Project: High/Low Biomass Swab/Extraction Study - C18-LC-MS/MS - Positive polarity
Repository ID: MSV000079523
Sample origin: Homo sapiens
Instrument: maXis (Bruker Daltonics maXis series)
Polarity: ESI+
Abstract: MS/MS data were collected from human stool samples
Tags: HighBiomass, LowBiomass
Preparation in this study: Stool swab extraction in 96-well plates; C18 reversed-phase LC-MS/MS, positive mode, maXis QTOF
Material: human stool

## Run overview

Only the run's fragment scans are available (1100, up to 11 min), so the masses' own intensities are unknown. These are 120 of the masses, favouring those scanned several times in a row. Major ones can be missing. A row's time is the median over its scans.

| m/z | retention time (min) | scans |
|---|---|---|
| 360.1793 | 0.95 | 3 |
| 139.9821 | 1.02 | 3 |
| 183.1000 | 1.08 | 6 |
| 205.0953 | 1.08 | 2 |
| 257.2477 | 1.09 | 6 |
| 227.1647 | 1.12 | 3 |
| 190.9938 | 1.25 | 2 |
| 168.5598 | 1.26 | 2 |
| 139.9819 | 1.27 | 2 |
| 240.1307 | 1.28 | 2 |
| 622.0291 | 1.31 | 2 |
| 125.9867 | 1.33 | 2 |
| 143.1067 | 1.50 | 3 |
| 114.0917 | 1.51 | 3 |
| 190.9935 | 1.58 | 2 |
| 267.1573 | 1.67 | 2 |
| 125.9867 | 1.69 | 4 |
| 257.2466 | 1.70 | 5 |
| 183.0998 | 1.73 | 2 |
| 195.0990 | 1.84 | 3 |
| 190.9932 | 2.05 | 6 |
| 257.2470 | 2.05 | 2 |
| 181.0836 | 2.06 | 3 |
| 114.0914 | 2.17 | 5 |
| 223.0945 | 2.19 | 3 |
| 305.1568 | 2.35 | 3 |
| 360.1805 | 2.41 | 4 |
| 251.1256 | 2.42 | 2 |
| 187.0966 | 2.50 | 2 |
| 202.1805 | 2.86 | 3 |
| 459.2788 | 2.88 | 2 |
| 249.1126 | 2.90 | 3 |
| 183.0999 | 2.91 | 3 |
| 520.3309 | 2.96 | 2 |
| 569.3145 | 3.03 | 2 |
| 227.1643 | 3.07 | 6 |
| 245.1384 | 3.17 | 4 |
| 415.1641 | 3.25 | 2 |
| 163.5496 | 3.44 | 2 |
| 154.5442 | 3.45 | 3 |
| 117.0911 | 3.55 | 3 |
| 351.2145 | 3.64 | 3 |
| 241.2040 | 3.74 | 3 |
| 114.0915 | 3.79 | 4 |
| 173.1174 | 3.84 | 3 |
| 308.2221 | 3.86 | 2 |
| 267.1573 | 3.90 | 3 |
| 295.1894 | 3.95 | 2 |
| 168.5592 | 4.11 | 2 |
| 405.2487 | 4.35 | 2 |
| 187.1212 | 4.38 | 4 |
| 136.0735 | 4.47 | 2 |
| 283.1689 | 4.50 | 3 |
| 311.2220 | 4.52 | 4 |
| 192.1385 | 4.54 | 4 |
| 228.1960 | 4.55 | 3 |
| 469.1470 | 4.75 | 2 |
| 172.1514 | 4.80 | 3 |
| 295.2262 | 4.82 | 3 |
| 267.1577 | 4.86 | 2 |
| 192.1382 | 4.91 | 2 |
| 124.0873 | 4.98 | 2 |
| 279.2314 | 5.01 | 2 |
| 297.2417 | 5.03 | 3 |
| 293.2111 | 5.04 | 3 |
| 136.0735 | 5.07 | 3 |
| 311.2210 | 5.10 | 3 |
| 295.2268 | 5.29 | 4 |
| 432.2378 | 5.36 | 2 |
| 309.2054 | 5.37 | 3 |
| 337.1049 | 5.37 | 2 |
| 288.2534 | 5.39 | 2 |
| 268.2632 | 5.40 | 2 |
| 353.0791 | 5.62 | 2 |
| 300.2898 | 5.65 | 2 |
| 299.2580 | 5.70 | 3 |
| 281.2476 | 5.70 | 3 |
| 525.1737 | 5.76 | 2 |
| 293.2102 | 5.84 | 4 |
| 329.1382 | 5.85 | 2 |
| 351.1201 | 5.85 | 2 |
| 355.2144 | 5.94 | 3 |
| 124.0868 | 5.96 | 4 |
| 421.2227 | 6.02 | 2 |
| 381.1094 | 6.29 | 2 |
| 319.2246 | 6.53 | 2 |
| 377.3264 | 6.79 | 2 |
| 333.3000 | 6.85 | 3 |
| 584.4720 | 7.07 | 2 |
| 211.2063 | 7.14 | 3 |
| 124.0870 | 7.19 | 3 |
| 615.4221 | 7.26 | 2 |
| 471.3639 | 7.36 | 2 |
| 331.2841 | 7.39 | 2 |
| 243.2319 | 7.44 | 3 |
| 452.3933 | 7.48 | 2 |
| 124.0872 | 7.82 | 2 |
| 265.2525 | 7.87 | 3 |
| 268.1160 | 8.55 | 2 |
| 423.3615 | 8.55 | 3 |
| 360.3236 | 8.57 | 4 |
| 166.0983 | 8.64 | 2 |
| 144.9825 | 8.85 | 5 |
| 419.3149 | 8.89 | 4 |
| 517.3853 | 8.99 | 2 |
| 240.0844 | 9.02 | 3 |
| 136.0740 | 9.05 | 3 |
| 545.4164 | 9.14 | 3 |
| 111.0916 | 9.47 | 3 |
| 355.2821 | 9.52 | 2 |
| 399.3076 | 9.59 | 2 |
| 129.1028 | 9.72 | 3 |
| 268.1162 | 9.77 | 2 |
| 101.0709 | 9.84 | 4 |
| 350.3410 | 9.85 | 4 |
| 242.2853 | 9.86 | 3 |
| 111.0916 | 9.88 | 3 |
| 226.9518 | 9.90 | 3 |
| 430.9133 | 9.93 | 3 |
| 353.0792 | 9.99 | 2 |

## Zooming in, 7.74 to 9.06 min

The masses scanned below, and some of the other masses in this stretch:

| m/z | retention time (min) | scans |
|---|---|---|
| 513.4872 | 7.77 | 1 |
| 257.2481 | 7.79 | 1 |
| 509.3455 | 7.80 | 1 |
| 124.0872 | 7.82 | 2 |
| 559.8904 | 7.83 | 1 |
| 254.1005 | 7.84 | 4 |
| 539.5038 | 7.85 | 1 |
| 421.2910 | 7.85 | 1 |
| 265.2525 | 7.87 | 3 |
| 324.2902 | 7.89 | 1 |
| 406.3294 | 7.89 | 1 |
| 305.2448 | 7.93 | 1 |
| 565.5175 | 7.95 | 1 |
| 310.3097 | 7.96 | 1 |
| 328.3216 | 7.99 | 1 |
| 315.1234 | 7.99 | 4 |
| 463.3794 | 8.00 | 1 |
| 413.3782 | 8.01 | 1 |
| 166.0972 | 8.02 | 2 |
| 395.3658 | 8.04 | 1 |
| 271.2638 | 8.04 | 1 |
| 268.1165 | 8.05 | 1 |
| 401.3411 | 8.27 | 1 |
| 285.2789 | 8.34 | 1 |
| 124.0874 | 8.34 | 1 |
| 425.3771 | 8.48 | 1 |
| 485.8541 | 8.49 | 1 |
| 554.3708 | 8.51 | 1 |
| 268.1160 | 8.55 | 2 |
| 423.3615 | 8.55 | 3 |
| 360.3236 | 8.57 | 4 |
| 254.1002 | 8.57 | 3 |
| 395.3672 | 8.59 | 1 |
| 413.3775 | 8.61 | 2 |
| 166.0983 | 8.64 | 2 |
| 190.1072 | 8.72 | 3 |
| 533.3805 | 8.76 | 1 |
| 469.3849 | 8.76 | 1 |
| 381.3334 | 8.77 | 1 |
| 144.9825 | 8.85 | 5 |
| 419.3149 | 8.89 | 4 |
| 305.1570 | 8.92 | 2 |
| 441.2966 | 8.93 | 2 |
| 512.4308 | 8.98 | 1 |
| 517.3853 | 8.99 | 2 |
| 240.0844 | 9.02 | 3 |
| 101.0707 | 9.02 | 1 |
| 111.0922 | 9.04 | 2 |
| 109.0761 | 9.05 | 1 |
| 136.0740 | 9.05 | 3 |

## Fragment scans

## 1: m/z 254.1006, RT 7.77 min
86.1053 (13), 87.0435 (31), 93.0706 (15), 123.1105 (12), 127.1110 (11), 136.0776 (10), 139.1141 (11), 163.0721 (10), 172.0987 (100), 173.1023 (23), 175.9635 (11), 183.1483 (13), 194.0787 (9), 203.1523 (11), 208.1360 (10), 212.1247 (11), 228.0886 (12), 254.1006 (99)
Ion formula probably C10H17NNaO5+.

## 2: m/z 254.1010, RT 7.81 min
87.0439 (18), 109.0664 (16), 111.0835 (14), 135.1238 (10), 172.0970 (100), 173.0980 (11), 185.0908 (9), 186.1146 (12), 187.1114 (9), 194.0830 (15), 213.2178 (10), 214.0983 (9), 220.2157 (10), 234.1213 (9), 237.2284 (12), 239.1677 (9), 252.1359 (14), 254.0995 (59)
C10H17NNaO5+; most likely C10H17NO5 as [M+Na]+. No structure assigned. Confidence 0.84. Class: Carboxylic acids and derivatives. This scan alone may not settle the call.
Assigned peaks:
m/z 254.0995 C10H17NNaO5+ precursor
m/z 194.0830 C10H12NO3+
m/z 172.0970 C8H14NO3+ (loss of C2H3NaO2)
m/z 109.0664 C7H9O+
m/z 87.0439 C4H7O2+
Chance of each structure for C10H17NO5 [M+Na]+:
0.34 2-[acetyl(2-acetyloxyethyl)amino]ethyl acetate, CC(=O)OCCN(CCOC(C)=O)C(C)=O
0.03 (2-acetamido-3-acetyloxybutyl) acetate, CC(=O)NC(COC(C)=O)C(C)OC(C)=O
0.63 not listed

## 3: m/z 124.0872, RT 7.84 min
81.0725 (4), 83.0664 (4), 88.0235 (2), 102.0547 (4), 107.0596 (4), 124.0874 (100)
Ion formula probably C6H10N3+.

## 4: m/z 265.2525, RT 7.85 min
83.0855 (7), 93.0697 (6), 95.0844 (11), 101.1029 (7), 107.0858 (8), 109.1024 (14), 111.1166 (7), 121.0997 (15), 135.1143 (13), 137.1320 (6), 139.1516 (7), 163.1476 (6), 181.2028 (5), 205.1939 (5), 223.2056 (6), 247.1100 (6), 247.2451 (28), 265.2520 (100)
Composition C18H33O+; not identified further.

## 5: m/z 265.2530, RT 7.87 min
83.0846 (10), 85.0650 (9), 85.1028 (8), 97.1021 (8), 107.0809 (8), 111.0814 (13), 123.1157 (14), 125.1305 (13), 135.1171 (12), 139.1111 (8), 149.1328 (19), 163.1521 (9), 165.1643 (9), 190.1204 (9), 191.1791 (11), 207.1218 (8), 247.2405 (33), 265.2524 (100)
Composition C18H33O+; not identified further.

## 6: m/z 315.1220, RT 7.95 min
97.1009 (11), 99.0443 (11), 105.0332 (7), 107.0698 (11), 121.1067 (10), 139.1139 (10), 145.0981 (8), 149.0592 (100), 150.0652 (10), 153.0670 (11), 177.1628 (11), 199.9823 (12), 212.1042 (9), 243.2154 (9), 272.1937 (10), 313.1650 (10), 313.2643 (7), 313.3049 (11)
[M+H]+ of C18H18O5, probably Diethylene glycol dibenzoate, O=C(OCCOCCOC(=O)c1ccccc1)c1ccccc1. This scan alone may not settle the call. Confidence 0.77.
Assigned peaks:
m/z 149.0592 C9H9O2+
m/z 107.0698 C4H11O3+
m/z 105.0332 C7H5O+ benzoyl
m/z 99.0443 C5H7O2+
m/z 97.1009 C7H13+
Chance of each structure for C18H18O5 [M+H]+:
0.77 Diethylene glycol dibenzoate, O=C(OCCOCCOC(=O)c1ccccc1)c1ccccc1
0.23 not listed

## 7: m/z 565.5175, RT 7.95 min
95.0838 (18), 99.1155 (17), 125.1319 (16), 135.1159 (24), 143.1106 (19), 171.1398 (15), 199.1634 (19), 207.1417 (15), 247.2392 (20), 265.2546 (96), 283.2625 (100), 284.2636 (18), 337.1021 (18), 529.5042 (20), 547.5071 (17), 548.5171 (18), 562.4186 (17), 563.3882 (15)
Ion formula probably C36H69O4+. Confidence 0.80.
Assigned peaks:
m/z 547.5071 C36H67O3+ (loss of H2O)
m/z 283.2625 C18H35O2+
m/z 265.2546 C18H33O+
m/z 171.1398 C10H19O2+
m/z 135.1159 C10H15+
m/z 125.1319 C9H17+
m/z 99.1155 C7H15+

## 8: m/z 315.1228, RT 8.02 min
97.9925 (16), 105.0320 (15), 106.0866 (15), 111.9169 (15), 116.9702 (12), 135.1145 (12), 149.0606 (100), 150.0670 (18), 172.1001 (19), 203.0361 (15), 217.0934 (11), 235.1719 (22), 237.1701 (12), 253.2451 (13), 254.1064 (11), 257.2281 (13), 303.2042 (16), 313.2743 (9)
Tentatively Diethylene glycol dibenzoate, O=C(OCCOCCOC(=O)c1ccccc1)c1ccccc1 or a related isomer (C18H18O5, [M+H]+). Much of the strong signal is not assigned to this ion.

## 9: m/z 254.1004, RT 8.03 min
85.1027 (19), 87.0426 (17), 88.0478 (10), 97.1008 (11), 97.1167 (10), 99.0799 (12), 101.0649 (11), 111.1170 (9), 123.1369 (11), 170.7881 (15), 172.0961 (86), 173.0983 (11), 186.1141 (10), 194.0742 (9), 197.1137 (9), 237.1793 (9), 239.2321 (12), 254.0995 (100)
C10H17NNaO5+; most likely C10H17NO5 as [M+Na]+. No structure assigned. This scan alone may not settle the call. Confidence 0.84.
Assigned peaks:
m/z 254.0995 C10H17NNaO5+ precursor
m/z 186.1141 C9H16NO3+ (loss of CHNaO2)
m/z 111.1170 C8H15+
m/z 99.0799 C6H11O+
m/z 97.1008 C7H13+
m/z 85.1027 C6H13+
Chance of each structure for C10H17NO5 [M+Na]+:
0.34 2-[acetyl(2-acetyloxyethyl)amino]ethyl acetate, CC(=O)OCCN(CCOC(C)=O)C(C)=O
0.03 (2-acetamido-3-acetyloxybutyl) acetate, CC(=O)NC(COC(C)=O)C(C)OC(C)=O
0.63 not listed

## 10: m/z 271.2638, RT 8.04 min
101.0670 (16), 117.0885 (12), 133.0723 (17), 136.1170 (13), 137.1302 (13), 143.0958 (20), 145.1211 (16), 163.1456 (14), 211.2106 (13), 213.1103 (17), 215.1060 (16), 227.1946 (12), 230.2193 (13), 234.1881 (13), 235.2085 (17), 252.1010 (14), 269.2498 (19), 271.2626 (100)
Ion formula probably C17H35O2+. Much of the strong signal is not assigned to this ion.

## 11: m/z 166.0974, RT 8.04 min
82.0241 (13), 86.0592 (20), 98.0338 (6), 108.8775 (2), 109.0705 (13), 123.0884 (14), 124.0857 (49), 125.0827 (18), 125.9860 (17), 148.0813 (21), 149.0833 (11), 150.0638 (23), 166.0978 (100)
Ion formula probably C8H12N3O+. This scan alone may not settle the call.

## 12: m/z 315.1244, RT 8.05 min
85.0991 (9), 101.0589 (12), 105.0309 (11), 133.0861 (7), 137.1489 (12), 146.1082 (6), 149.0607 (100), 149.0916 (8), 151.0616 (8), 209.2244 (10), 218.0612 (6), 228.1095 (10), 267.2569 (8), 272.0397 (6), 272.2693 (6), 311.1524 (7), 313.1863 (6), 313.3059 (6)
Ion formula probably C18H19O5+. This scan alone may not settle the call. Confidence 0.74.
Assigned peaks:
m/z 151.0616 C5H11O5+
m/z 149.0607 C9H9O2+
m/z 101.0589 C5H9O2+
Chance of each structure for C18H18O5 [M+H]+:
0.27 Diethylene glycol dibenzoate, O=C(OCCOCCOC(=O)c1ccccc1)c1ccccc1
0.73 not listed

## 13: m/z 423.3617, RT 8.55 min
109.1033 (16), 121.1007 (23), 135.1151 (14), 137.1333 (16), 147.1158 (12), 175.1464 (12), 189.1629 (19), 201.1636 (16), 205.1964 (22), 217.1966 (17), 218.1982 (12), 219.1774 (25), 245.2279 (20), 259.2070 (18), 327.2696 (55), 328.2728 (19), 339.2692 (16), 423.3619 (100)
C30H47O+; most likely C30H46O as [M+H]+. No structure assigned. Confidence 0.81.
Assigned peaks:
m/z 423.3619 C30H47O+ precursor
m/z 339.2692 C24H35O+ (loss of C6H12)
m/z 327.2696 C23H35O+ (loss of C7H12)
m/z 259.2070 C18H27O+
m/z 245.2279 C18H29+
m/z 217.1966 C16H25+
m/z 205.1964 C15H25+
m/z 201.1636 C15H21+
m/z 189.1629 C14H21+
m/z 147.1158 C11H15+
m/z 137.1333 C10H17+
m/z 121.1007 C9H13+

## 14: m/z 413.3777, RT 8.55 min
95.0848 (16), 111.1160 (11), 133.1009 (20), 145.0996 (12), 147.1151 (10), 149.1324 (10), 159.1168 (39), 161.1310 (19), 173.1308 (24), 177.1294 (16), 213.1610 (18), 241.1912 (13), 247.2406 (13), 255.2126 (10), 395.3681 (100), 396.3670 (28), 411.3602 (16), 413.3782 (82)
Composition C29H49O+; not identified further. This scan alone may not settle the call. Confidence 0.97.
Assigned peaks:
m/z 413.3782 C29H49O+ precursor
m/z 395.3681 C29H47+ (loss of H2O)
m/z 255.2126 C19H27+
m/z 247.2406 C18H31+
m/z 159.1168 C12H15+
m/z 149.1324 C11H17+
m/z 133.1009 C10H13+
m/z 111.1160 C8H15+
m/z 95.0848 C7H11+

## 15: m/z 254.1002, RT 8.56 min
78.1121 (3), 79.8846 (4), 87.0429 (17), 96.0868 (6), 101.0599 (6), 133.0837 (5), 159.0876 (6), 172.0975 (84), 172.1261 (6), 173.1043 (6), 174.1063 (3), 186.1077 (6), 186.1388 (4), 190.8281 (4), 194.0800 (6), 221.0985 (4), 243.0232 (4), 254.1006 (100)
Tentatively 2-[acetyl(2-acetyloxyethyl)amino]ethyl acetate, CC(=O)OCCN(CCOC(C)=O)C(C)=O (C10H17NO5, [M+Na]+). This scan alone may not settle the call. Confidence 0.51.
Assigned peaks:
m/z 254.1006 C10H17NNaO5+ precursor
m/z 194.0800 C8H13NNaO3+ (loss of C2H4O2)
m/z 172.0975 C8H14NO3+ (loss of C2H3NaO2)
m/z 101.0599 C5H9O2+
m/z 87.0429 C4H7O2+
Chance of each structure for C10H17NO5 [M+Na]+:
0.51 2-[acetyl(2-acetyloxyethyl)amino]ethyl acetate, CC(=O)OCCN(CCOC(C)=O)C(C)=O
0.49 not listed

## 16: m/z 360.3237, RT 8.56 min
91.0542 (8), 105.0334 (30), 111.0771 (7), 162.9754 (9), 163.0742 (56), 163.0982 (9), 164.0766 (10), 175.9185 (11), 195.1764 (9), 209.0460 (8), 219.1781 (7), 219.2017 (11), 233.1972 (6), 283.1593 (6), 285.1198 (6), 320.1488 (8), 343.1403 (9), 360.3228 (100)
Ion formula probably C22H43NNaO+. This ion alone may not settle the call.

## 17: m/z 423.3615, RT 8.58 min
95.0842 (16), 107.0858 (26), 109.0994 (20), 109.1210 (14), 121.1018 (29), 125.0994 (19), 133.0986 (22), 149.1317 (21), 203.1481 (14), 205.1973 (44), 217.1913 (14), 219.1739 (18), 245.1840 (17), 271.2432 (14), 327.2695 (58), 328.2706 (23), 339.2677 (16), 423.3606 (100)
Ion formula probably C30H47O+.

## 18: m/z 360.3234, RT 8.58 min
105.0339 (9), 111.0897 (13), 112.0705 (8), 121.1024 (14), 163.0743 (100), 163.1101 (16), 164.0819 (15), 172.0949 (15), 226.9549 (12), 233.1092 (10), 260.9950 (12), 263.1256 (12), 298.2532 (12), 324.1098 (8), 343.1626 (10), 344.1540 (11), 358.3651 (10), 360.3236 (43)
Ion formula probably C22H43NNaO+. This ion alone may not settle the call. Much of the strong signal is not assigned to this ion.

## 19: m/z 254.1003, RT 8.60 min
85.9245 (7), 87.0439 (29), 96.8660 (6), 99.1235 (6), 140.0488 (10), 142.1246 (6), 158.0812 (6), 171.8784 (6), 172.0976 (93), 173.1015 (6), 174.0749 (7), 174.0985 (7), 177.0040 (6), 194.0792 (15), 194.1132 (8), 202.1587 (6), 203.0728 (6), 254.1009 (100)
Tentatively 2-[acetyl(2-acetyloxyethyl)amino]ethyl acetate, CC(=O)OCCN(CCOC(C)=O)C(C)=O (C10H17NO5, [M+Na]+). This scan alone may not settle the call. Confidence 0.54.
Assigned peaks:
m/z 254.1009 C10H17NNaO5+ precursor
m/z 194.0792 C8H13NNaO3+ (loss of C2H4O2)
m/z 172.0976 C8H14NO3+ (loss of C2H3NaO2)
m/z 158.0812 C7H12NO3+ (loss of C3H5NaO2)
m/z 87.0439 C4H7O2+
Chance of each structure for C10H17NO5 [M+Na]+:
0.54 2-[acetyl(2-acetyloxyethyl)amino]ethyl acetate, CC(=O)OCCN(CCOC(C)=O)C(C)=O
0.46 not listed

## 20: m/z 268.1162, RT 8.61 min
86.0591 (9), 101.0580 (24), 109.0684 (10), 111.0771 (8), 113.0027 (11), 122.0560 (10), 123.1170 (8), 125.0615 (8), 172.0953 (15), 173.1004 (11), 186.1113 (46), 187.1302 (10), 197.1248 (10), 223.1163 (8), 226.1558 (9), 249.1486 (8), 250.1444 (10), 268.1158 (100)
Low-mass fragments fit 123.1170 C9H15+, 86.0591 C4H8NO+.

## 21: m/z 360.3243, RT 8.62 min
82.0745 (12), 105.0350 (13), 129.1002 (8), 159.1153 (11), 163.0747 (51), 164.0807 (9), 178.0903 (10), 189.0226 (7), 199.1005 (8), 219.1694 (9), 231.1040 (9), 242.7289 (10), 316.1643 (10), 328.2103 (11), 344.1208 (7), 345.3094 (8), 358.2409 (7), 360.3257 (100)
Ion formula probably C22H43NNaO+. This ion alone may not settle the call.

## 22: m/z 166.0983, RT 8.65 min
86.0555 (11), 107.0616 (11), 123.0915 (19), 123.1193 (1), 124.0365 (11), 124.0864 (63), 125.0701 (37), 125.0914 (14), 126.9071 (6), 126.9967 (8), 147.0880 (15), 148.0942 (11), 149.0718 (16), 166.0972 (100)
Ion formula probably C8H12N3O+. Confidence 0.69.
Assigned peaks:
m/z 166.0972 C8H12N3O+ precursor
m/z 149.0718 C8H9N2O+ (loss of NH3)
m/z 125.0701 C6H9N2O+ (loss of C2H3N)
m/z 124.0864 C6H10N3+ (loss of C2H2O)
m/z 123.0915 C7H11N2+ (loss of HNCO)
m/z 107.0616 C6H7N2+ (loss of C2H5NO)

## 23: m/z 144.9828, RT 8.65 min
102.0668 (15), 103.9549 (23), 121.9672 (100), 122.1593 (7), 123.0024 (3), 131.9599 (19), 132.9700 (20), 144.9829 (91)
Reads as iron adduct ion (FeC3H7NO2+). This scan alone may not settle the call. Confidence 0.92.

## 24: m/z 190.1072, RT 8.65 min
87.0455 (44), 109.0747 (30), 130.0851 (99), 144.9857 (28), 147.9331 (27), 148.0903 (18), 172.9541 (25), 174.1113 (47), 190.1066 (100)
Ion formula probably C8H16NO4+.

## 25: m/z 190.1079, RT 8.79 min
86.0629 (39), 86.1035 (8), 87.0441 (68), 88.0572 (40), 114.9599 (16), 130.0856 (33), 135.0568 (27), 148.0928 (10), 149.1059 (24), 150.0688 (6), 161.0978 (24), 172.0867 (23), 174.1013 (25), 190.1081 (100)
Ion formula probably C8H16NO4+.

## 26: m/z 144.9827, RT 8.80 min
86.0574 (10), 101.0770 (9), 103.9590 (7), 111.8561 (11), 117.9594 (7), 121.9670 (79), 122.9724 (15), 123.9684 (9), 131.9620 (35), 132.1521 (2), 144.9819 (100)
Reads as iron adduct ion (FeC3H7NO2+). This scan alone may not settle the call. Confidence 0.93.

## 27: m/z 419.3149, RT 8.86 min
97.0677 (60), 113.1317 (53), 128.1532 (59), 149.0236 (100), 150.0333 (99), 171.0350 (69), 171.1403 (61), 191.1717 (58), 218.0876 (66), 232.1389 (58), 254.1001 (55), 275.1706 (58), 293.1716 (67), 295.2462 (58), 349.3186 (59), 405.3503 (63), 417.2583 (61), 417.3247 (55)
Ion formula probably C26H43O4+. This scan alone may not settle the call. Much of the strong signal is not assigned to this ion.

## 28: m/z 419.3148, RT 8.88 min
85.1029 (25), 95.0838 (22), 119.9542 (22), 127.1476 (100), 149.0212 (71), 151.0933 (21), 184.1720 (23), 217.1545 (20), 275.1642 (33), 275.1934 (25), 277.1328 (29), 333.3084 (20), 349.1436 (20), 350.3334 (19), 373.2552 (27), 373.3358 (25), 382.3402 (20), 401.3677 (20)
Ion formula probably C26H43O4+. Much of the strong signal is not assigned to this ion.

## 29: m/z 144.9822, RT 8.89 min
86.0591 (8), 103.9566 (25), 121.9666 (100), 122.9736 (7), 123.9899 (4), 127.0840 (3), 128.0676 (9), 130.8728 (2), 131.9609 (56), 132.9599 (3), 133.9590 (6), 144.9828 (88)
Likely inorganic or metal-containing ion. Confidence 0.80.

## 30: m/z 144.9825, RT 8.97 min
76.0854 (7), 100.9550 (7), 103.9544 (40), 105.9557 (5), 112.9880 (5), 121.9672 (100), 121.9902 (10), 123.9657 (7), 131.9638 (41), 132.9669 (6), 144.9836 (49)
Reads as iron adduct ion (FeC3H7NO2+). Confidence 0.95.

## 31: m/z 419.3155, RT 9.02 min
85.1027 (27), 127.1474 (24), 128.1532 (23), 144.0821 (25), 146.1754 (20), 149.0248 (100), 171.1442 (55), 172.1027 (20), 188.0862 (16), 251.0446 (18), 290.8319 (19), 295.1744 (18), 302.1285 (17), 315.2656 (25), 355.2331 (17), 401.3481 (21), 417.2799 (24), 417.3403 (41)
Ion formula probably C26H43O4+. Much of the strong signal is not assigned to this ion.

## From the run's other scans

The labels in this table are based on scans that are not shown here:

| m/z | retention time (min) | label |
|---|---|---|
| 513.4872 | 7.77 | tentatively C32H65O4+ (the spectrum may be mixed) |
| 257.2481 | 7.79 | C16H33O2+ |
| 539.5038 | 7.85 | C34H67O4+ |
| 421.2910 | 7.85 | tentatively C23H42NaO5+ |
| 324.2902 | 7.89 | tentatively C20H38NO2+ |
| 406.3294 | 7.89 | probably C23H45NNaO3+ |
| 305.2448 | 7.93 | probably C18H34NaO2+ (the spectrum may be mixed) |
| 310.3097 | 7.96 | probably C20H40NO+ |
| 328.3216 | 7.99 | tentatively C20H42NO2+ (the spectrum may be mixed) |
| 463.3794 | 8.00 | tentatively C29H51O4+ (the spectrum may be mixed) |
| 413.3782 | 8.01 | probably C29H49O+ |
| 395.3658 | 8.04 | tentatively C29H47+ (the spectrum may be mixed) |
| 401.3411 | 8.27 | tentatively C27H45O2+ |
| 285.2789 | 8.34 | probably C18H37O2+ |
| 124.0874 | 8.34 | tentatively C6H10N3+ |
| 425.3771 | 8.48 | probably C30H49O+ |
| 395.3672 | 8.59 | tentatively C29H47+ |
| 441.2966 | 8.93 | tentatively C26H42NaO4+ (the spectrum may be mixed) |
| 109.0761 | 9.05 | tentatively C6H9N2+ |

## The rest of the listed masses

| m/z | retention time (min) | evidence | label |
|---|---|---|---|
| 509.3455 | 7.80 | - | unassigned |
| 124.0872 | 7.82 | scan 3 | tentatively C6H10N3+ |
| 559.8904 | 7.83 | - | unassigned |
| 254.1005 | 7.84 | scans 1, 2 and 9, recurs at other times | probably C10H17NO5 [M+Na]+ (perhaps background, or a peak's tail) |
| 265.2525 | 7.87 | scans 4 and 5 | probably C18H33O+ |
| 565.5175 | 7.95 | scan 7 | tentatively C36H69O4+ |
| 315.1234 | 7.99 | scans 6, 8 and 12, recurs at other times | likely Diethylene glycol dibenzoate, C18H18O5 [M+H]+, usually a lab contaminant (perhaps background, or a peak's tail) |
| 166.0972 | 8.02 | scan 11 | tentatively C8H12N3O+ |
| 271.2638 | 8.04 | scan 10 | tentatively C17H35O2+ (the spectrum may be mixed) |
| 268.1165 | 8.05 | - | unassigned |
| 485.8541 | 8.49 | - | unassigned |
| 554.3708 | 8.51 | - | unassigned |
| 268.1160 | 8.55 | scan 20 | unassigned |
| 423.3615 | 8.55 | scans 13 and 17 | probably C30H46O [M+H]+ |
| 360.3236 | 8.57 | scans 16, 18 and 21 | tentatively C22H43NNaO+ |
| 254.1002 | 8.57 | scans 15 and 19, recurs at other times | tentatively 2-[acetyl(2-acetyloxyethyl)amino]ethyl acetate, C10H17NO5 [M+Na]+, usually a lab contaminant (perhaps background, or a peak's tail) |
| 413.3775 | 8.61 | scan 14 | probably C29H49O+ |
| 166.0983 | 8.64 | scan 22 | tentatively C8H12N3O+ |
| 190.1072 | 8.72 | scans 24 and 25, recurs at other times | tentatively C8H16NO4+ (perhaps background, or a peak's tail) |
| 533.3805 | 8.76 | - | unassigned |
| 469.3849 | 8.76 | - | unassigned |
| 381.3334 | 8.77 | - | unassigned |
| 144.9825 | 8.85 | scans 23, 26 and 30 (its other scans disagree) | probably an iron adduct ion |
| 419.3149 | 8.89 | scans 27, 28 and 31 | tentatively C26H43O4+ (the spectrum may be mixed) |
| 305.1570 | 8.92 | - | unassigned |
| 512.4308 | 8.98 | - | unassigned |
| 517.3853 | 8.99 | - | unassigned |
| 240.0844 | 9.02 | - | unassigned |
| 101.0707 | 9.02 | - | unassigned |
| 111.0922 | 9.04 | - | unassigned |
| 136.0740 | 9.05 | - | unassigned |